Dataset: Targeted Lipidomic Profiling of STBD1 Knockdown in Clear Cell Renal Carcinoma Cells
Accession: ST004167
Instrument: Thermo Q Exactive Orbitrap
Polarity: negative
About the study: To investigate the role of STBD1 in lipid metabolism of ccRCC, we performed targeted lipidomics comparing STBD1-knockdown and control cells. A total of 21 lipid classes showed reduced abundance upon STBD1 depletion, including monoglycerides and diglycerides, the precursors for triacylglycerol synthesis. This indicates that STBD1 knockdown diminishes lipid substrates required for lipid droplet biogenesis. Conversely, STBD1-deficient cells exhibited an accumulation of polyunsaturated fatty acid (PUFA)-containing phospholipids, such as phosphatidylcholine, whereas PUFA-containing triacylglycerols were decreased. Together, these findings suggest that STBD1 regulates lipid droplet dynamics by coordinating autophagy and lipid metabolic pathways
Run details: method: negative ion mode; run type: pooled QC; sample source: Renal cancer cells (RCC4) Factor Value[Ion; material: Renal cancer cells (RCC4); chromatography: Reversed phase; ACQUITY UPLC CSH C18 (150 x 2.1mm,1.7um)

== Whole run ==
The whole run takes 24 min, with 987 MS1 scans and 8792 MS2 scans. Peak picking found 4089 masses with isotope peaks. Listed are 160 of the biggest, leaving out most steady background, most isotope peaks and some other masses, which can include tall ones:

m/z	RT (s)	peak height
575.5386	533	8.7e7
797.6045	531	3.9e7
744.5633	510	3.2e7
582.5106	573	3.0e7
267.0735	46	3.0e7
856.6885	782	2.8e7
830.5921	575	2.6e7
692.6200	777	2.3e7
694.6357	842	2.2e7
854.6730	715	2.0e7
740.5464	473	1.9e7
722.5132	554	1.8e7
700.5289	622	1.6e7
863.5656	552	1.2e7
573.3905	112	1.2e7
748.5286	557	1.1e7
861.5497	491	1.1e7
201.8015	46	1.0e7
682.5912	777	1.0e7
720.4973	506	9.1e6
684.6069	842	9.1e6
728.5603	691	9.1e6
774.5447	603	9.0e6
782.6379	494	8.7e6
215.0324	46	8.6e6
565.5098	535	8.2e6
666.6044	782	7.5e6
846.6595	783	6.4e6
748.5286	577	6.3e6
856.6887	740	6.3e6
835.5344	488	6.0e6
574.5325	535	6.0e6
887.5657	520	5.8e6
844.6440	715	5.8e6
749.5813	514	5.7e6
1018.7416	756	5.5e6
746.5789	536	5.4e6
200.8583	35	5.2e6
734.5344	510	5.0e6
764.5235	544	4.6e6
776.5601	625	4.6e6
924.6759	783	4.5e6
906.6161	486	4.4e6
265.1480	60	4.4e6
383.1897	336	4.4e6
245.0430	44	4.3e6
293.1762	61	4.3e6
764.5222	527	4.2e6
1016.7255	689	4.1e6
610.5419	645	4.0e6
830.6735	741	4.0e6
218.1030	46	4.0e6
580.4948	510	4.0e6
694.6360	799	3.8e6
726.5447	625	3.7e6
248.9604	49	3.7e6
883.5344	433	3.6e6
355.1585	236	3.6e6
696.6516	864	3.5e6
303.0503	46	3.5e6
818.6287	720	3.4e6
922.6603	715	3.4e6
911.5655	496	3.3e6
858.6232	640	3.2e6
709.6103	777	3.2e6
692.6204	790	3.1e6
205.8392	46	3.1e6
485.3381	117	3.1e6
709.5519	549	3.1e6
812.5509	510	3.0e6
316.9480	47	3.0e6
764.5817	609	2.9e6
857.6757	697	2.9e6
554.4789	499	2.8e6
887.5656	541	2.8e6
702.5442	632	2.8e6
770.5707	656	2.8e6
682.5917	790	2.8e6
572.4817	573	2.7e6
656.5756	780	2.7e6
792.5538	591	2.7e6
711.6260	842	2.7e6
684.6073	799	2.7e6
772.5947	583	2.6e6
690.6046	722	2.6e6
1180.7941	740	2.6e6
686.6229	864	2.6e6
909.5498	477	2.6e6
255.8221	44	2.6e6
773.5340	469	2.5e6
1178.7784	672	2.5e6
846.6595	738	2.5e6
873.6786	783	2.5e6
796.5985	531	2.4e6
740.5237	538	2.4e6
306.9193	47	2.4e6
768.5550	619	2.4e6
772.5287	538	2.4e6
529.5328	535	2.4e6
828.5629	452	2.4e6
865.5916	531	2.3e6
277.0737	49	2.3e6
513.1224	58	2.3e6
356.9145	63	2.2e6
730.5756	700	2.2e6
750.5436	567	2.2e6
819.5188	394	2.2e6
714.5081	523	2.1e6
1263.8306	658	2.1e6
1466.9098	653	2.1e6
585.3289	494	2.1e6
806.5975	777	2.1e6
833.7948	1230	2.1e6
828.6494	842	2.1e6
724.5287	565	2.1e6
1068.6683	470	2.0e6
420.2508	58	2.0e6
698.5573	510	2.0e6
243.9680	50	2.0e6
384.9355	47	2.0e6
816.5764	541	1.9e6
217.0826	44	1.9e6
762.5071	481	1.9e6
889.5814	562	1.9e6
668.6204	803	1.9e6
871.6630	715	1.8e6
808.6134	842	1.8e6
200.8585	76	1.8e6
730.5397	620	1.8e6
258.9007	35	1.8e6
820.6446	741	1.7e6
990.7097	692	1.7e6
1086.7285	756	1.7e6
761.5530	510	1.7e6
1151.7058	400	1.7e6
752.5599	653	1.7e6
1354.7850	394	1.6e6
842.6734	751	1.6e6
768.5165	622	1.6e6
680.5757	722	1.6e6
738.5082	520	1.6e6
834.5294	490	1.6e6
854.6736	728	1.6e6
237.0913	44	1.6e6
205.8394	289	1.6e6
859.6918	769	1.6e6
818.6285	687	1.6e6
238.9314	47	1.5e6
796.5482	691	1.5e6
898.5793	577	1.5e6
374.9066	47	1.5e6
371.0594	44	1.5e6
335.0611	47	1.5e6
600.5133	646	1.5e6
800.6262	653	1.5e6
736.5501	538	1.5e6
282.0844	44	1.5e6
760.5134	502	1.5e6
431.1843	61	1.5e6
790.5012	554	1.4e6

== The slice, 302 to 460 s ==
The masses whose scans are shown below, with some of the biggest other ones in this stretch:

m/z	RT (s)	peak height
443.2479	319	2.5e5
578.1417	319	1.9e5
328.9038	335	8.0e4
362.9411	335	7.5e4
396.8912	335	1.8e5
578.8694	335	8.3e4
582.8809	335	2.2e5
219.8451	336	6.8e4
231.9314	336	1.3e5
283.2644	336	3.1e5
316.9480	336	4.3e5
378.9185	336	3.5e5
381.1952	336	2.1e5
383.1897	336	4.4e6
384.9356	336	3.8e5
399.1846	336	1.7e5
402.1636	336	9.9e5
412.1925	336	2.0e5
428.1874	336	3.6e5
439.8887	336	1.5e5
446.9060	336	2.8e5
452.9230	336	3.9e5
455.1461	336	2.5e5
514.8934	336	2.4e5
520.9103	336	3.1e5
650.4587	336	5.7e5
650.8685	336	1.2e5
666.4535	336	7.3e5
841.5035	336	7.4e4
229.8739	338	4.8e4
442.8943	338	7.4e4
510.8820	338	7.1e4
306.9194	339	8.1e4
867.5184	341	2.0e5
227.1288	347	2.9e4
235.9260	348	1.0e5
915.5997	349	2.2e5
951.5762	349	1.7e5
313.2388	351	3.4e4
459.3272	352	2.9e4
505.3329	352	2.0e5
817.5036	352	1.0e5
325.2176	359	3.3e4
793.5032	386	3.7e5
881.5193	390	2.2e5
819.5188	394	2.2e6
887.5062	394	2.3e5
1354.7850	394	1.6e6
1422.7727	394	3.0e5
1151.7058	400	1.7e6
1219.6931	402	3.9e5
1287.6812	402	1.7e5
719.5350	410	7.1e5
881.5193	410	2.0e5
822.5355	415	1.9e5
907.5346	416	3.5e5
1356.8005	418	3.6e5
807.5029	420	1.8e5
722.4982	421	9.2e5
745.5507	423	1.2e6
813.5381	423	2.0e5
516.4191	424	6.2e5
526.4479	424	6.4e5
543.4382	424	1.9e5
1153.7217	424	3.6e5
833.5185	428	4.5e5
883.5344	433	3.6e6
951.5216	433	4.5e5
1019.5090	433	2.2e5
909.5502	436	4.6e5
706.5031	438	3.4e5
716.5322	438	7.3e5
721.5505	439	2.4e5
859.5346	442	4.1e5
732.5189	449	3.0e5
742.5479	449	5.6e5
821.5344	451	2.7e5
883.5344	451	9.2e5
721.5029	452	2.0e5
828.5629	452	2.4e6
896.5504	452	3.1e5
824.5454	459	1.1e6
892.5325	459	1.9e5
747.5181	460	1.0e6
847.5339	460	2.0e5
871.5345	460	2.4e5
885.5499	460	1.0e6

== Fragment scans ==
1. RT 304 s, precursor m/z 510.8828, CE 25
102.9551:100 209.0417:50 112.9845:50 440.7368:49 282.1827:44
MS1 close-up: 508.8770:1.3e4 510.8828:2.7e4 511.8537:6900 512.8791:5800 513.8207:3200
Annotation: Reads as inorganic or metal-containing ion.

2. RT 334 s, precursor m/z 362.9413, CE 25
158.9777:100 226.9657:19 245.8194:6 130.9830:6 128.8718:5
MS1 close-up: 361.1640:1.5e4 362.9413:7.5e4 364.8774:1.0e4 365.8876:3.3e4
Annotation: Reads as inorganic or metal-containing ion.

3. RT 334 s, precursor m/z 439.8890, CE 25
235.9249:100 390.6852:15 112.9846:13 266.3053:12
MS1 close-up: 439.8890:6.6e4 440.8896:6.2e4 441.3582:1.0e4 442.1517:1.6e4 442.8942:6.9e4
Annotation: Reads as inorganic or metal-containing ion.

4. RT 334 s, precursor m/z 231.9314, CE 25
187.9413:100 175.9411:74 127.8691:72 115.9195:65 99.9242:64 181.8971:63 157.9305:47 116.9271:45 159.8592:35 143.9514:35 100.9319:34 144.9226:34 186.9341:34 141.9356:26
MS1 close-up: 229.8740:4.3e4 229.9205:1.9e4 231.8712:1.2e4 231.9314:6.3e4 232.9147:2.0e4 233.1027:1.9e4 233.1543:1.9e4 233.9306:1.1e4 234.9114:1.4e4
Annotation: Reads as inorganic or metal-containing ion.

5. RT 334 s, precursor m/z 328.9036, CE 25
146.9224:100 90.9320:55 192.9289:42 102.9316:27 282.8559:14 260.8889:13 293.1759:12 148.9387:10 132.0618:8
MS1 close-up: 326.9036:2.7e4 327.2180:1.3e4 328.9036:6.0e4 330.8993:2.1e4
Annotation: Reads as inorganic or metal-containing ion.

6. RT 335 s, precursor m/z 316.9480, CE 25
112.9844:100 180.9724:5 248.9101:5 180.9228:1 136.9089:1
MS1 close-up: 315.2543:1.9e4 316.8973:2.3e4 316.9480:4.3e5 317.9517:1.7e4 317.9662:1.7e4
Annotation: Reads as inorganic or metal-containing ion.

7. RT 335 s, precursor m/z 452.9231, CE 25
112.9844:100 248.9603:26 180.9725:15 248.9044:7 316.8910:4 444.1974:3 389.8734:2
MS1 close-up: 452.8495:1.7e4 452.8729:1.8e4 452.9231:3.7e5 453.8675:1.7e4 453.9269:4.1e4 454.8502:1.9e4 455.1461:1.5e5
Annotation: Reads as inorganic or metal-containing ion.

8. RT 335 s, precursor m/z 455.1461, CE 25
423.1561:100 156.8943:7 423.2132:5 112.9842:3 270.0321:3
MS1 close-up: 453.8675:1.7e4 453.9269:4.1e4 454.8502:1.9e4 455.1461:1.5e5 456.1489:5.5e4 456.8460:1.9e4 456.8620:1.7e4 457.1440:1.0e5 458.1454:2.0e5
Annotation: Tentative formulas, best first: C23H23N2O8-, score 0.34. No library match.

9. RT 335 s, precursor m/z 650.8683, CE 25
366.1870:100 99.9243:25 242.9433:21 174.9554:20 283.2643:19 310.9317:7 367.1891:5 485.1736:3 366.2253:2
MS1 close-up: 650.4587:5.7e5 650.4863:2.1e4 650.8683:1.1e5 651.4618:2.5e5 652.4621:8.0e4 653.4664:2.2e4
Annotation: Reads as inorganic or metal-containing ion. The spectrum may be mixed.

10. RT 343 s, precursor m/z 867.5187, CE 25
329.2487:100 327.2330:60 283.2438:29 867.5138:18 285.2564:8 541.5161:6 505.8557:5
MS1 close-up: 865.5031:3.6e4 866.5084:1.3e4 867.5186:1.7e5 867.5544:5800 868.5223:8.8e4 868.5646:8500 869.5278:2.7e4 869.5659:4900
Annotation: Ion C50H76O10P-, likely [M-H]- of C50H77O10P; structure open. Class: Glycerophospholipids.
Annotated peaks:
- 283.2438: C21H31-
- 327.2330: C22H31O2-
- 329.2487: C22H33O2-
- 867.5138: precursor

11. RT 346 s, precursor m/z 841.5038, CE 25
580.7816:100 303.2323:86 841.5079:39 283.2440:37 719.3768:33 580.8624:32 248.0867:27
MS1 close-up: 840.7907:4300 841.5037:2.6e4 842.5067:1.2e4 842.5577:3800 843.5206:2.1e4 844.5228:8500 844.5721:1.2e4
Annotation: Ion formula probably C48H74O10P-. A better scan would help confirm this.

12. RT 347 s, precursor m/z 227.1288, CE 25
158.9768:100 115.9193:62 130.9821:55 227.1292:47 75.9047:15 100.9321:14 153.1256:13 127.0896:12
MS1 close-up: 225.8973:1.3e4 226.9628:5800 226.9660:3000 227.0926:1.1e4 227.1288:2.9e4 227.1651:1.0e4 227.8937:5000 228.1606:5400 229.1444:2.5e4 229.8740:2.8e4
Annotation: Reads as inorganic or metal-containing ion. The spectrum may be mixed.

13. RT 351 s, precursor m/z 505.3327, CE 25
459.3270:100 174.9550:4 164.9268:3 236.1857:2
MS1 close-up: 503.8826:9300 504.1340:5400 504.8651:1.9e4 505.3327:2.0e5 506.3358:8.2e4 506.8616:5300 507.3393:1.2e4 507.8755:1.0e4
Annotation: Ion formula C33H45O4-; adduct and structure open.
Annotated peaks:
- 459.3270: C32H43O2- loss of CH2O2

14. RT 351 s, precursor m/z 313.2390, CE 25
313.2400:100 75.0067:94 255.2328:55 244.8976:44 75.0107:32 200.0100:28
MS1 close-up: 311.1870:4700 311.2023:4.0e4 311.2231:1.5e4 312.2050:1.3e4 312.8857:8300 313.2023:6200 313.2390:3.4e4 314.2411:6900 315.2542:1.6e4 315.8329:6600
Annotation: Ion formula probably C18H33O4-. Much of the strong signal is not assigned to this ion.

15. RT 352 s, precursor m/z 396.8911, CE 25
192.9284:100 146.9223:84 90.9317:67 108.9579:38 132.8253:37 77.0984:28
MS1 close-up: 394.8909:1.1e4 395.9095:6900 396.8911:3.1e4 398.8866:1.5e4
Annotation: Reads as inorganic or metal-containing ion. A better scan would help confirm this.

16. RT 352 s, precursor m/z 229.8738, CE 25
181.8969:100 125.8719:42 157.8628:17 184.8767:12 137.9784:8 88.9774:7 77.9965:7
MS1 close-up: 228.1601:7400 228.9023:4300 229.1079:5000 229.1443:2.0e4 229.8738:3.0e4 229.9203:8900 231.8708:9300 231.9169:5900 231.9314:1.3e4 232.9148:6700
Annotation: Reads as inorganic or metal-containing ion.

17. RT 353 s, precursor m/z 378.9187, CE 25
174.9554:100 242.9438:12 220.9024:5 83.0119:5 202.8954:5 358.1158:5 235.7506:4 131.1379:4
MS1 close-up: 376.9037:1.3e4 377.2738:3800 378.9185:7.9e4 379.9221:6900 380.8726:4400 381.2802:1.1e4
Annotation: Reads as inorganic or metal-containing ion.

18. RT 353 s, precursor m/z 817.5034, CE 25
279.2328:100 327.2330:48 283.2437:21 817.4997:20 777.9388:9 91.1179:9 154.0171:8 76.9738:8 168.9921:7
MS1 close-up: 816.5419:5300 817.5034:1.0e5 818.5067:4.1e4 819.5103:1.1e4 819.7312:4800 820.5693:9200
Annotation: Ion C46H74O10P-, likely [M-H]- of C46H75O10P; structure open. Class: Glycerophospholipids.
Annotated peaks:
- 279.2328: C18H31O2-
- 283.2437: C21H31-
- 327.2330: C22H31O2-
- 817.4997: precursor

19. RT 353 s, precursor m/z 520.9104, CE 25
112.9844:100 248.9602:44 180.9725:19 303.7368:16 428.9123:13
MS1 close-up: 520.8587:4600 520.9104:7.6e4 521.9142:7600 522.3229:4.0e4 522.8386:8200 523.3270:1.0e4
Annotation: Reads as inorganic or metal-containing ion.

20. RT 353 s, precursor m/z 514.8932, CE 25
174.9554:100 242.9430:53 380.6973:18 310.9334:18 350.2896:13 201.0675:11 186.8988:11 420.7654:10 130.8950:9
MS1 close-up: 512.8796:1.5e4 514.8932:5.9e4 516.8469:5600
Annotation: Reads as inorganic or metal-containing ion.

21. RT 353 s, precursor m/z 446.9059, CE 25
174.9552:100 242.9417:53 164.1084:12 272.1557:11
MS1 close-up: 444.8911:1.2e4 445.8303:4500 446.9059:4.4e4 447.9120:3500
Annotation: Reads as inorganic or metal-containing ion.

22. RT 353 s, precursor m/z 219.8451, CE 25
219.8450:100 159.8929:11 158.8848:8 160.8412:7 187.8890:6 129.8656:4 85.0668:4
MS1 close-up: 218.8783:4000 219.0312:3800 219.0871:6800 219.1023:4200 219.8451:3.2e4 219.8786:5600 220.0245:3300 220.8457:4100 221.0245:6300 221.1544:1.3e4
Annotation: Reads as inorganic or metal-containing ion.

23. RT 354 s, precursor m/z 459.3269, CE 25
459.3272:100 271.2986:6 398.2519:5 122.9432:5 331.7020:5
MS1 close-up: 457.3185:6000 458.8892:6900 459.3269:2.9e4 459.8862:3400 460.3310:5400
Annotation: Comes out with scan 13, which has this ion among its fragments, so it may be a piece formed before the scan. Without that clue: Ion formula probably C32H43O2-. Another ion of the same compound would help confirm this.

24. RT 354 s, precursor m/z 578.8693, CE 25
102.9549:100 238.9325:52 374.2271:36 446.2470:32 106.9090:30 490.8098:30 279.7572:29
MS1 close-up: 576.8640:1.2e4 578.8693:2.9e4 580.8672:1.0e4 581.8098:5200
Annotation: Reads as inorganic or metal-containing ion.

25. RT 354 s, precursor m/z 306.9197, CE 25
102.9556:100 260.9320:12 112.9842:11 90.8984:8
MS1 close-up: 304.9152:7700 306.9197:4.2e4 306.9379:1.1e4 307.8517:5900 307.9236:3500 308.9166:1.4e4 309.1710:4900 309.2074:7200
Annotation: Reads as inorganic or metal-containing ion.

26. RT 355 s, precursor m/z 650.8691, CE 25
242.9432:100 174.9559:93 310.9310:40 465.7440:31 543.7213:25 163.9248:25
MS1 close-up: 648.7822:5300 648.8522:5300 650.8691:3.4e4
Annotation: Reads as inorganic or metal-containing ion. A better scan would help confirm this.

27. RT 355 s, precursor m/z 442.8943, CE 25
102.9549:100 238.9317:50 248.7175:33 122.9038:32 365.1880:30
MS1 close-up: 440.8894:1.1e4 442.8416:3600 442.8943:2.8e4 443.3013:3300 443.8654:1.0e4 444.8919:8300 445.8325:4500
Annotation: Reads as inorganic or metal-containing ion.

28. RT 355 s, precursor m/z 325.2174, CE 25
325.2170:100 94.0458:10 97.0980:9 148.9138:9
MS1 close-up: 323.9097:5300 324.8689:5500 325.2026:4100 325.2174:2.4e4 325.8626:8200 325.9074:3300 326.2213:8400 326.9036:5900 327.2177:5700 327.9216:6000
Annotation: Ion formula probably C22H29O2-. A better scan would help confirm this.

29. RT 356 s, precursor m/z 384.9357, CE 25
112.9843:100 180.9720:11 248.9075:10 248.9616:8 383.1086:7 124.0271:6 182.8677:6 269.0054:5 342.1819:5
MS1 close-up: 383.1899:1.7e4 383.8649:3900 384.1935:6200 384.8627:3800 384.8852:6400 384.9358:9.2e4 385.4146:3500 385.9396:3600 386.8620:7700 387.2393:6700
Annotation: Reads as salt cluster ion (C6O6F9Na2-).

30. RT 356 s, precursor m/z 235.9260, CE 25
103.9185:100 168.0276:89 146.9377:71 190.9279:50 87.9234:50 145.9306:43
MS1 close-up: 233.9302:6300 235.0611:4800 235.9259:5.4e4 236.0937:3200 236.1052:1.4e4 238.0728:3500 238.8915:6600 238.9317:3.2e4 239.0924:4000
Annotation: Reads as inorganic or metal-containing ion.

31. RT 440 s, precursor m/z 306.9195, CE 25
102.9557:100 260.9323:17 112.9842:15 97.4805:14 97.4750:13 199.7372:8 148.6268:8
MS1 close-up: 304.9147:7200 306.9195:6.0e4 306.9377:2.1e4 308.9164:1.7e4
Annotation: Reads as inorganic or metal-containing ion.

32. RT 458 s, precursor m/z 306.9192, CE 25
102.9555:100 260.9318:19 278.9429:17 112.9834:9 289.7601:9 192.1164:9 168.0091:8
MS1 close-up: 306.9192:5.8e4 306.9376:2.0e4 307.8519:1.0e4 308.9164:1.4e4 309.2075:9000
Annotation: Reads as inorganic or metal-containing ion.

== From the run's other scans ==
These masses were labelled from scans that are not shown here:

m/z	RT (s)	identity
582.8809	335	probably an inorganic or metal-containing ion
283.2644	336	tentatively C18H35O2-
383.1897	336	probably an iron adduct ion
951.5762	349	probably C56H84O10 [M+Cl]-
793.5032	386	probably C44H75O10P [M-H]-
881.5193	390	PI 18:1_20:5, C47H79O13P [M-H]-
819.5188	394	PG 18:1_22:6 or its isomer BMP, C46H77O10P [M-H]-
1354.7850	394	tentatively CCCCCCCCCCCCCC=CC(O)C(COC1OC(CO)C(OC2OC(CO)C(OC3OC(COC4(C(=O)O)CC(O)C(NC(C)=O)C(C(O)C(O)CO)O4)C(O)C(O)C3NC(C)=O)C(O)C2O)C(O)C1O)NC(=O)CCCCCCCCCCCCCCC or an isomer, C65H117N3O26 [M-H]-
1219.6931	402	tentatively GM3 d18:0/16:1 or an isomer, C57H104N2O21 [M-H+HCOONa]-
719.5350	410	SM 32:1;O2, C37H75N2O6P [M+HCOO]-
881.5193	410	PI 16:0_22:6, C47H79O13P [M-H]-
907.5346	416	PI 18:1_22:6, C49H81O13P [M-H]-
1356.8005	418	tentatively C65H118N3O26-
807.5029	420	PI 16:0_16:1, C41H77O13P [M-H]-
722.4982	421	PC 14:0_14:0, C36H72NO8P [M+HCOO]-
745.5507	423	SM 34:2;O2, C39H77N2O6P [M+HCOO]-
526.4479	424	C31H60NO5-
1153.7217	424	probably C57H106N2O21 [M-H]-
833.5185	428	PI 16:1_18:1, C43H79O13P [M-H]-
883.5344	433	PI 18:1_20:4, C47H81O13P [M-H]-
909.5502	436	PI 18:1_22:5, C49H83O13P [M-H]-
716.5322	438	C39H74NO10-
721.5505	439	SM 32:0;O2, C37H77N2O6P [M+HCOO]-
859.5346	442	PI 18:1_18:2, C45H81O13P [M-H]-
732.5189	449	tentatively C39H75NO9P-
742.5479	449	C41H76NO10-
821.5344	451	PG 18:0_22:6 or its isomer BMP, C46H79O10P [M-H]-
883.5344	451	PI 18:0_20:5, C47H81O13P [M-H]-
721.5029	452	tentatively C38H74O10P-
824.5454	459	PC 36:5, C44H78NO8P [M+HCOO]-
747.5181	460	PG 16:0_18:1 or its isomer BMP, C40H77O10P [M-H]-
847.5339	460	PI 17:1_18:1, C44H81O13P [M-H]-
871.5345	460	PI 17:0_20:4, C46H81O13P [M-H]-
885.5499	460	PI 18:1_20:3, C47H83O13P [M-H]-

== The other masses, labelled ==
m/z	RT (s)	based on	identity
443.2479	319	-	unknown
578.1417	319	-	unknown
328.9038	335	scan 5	probably an inorganic or metal-containing ion
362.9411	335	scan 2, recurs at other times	probably an inorganic or metal-containing ion (perhaps background, or a peak's tail)
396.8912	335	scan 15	probably an inorganic or metal-containing ion
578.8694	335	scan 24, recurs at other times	probably an inorganic or metal-containing ion (perhaps background, or a peak's tail)
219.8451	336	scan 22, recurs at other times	probably an inorganic or metal-containing ion (perhaps background, or a peak's tail)
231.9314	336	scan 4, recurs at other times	probably an inorganic or metal-containing ion (perhaps background, or a peak's tail)
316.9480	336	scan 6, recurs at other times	probably an inorganic or metal-containing ion (perhaps background, or a peak's tail)
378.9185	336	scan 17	probably an inorganic or metal-containing ion
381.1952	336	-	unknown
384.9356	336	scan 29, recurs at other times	probably a salt cluster ion (perhaps background, or a peak's tail)
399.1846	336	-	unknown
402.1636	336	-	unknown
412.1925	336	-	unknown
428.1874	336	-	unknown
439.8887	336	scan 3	probably an inorganic or metal-containing ion
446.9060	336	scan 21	probably an inorganic or metal-containing ion
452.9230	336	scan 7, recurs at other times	probably an inorganic or metal-containing ion (perhaps background, or a peak's tail)
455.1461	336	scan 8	unknown
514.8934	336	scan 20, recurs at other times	probably an inorganic or metal-containing ion (perhaps background, or a peak's tail)
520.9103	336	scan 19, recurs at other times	probably an inorganic or metal-containing ion (perhaps background, or a peak's tail)
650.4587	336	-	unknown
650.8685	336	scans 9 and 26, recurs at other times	probably an inorganic or metal-containing ion (perhaps background, or a peak's tail)
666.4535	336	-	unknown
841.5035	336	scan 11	tentatively C48H74O10P-
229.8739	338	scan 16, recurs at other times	probably an inorganic or metal-containing ion (perhaps background, or a peak's tail)
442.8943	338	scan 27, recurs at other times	probably an inorganic or metal-containing ion (perhaps background, or a peak's tail)
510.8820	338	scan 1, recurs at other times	probably an inorganic or metal-containing ion (perhaps background, or a peak's tail)
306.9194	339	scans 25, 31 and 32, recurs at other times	probably an inorganic or metal-containing ion (perhaps background, or a peak's tail)
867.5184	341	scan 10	probably C50H77O10P [M-H]-
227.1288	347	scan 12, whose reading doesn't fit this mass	unknown
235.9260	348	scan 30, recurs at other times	probably an inorganic or metal-containing ion (perhaps background, or a peak's tail)
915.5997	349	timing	probably [M-H]- of the molecule that gives 951.5762 (C56H84O10)
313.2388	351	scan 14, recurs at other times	tentatively C18H33O4- (the spectrum may be mixed) (perhaps background, or a peak's tail)
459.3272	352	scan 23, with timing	C32H43O2-, probably an in-source fragment of the molecule that gives 505.3329 (C33H45O4-)
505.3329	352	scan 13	C33H45O4-
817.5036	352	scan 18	probably C46H75O10P [M-H]-
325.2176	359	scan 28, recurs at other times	tentatively C22H29O2- (perhaps background, or a peak's tail)
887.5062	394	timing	probably [M-H+HCOONa]- of the molecule that gives 819.5188 (PG 18:1_22:6 or its isomer BMP)
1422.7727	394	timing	probably [M-H+HCOONa]- of the molecule that gives 1354.7850 (C65H117N3O26)
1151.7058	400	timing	probably [M-H]- of the molecule that gives 1219.6931 (tentatively GM3 d18:0/16:1 or an isomer)
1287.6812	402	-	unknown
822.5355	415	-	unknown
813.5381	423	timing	probably [M+HCOO+HCOONa]- of the molecule that gives 745.5507 (SM 34:2;O2)
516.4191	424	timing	probably [M+Cl]- of the molecule that gives 526.4479 (C30H59NO3)
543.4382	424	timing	probably [M+NO3]- of the molecule that gives 526.4479 (C30H59NO3)
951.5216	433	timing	probably [M-H+HCOONa]- of the molecule that gives 883.5344 (PI 18:1_20:4)
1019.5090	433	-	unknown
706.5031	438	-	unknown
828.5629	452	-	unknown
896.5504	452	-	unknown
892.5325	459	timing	probably [M+HCOO+HCOONa]- of the molecule that gives 824.5454 (PC 36:5)

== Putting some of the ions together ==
- At 349 s, 2 masses probably come from one molecule, C56H84O10: 951.5762 [M+Cl]- and 915.5997 [M-H]-.
- At 394 s, 2 masses probably come from one molecule, PG 18:1_22:6 or its isomer BMP (C46H77O10P): 819.5188 [M-H]- and 887.5062 [M-H+HCOONa]-.
- At 394 s, 2 masses probably come from one molecule, tentatively CCCCCCCCCCCCCC=CC(O)C(COC1OC(CO)C(OC2OC(CO)C(OC3OC(COC4(C(=O)O)CC(O)C(NC(C)=O)C(C(O)C(O)CO)O4)C(O)C(O)C3NC(C)=O)C(O)C2O)C(O)C1O)NC(=O)CCCCCCCCCCCCCCC or an isomer (C65H117N3O26): 1354.7850 [M-H]- and 1422.7727 [M-H+HCOONa]-.
- At 402 s, 2 masses probably come from one molecule, tentatively GM3 d18:0/16:1 or an isomer (C57H104N2O21): 1219.6931 [M-H+HCOONa]- and 1151.7058 [M-H]-.
- At 423 s, 2 masses probably come from one molecule, SM 34:2;O2 (C39H77N2O6P): 745.5507 [M+HCOO]- and 813.5381 [M+HCOO+HCOONa]-.
- At 424 s, 3 masses probably come from one molecule, C30H59NO3: 526.4479 [M+HCOO]-, 516.4191 [M+Cl]- and 543.4382 [M+NO3]-.
- At 433 s, 2 masses probably come from one molecule, PI 18:1_20:4 (C47H81O13P): 883.5344 [M-H]- and 951.5216 [M-H+HCOONa]-.
- At 459 s, 2 masses probably come from one molecule, PC 36:5 (C44H78NO8P): 824.5454 [M+HCOO]- and 892.5325 [M+HCOO+HCOONa]-.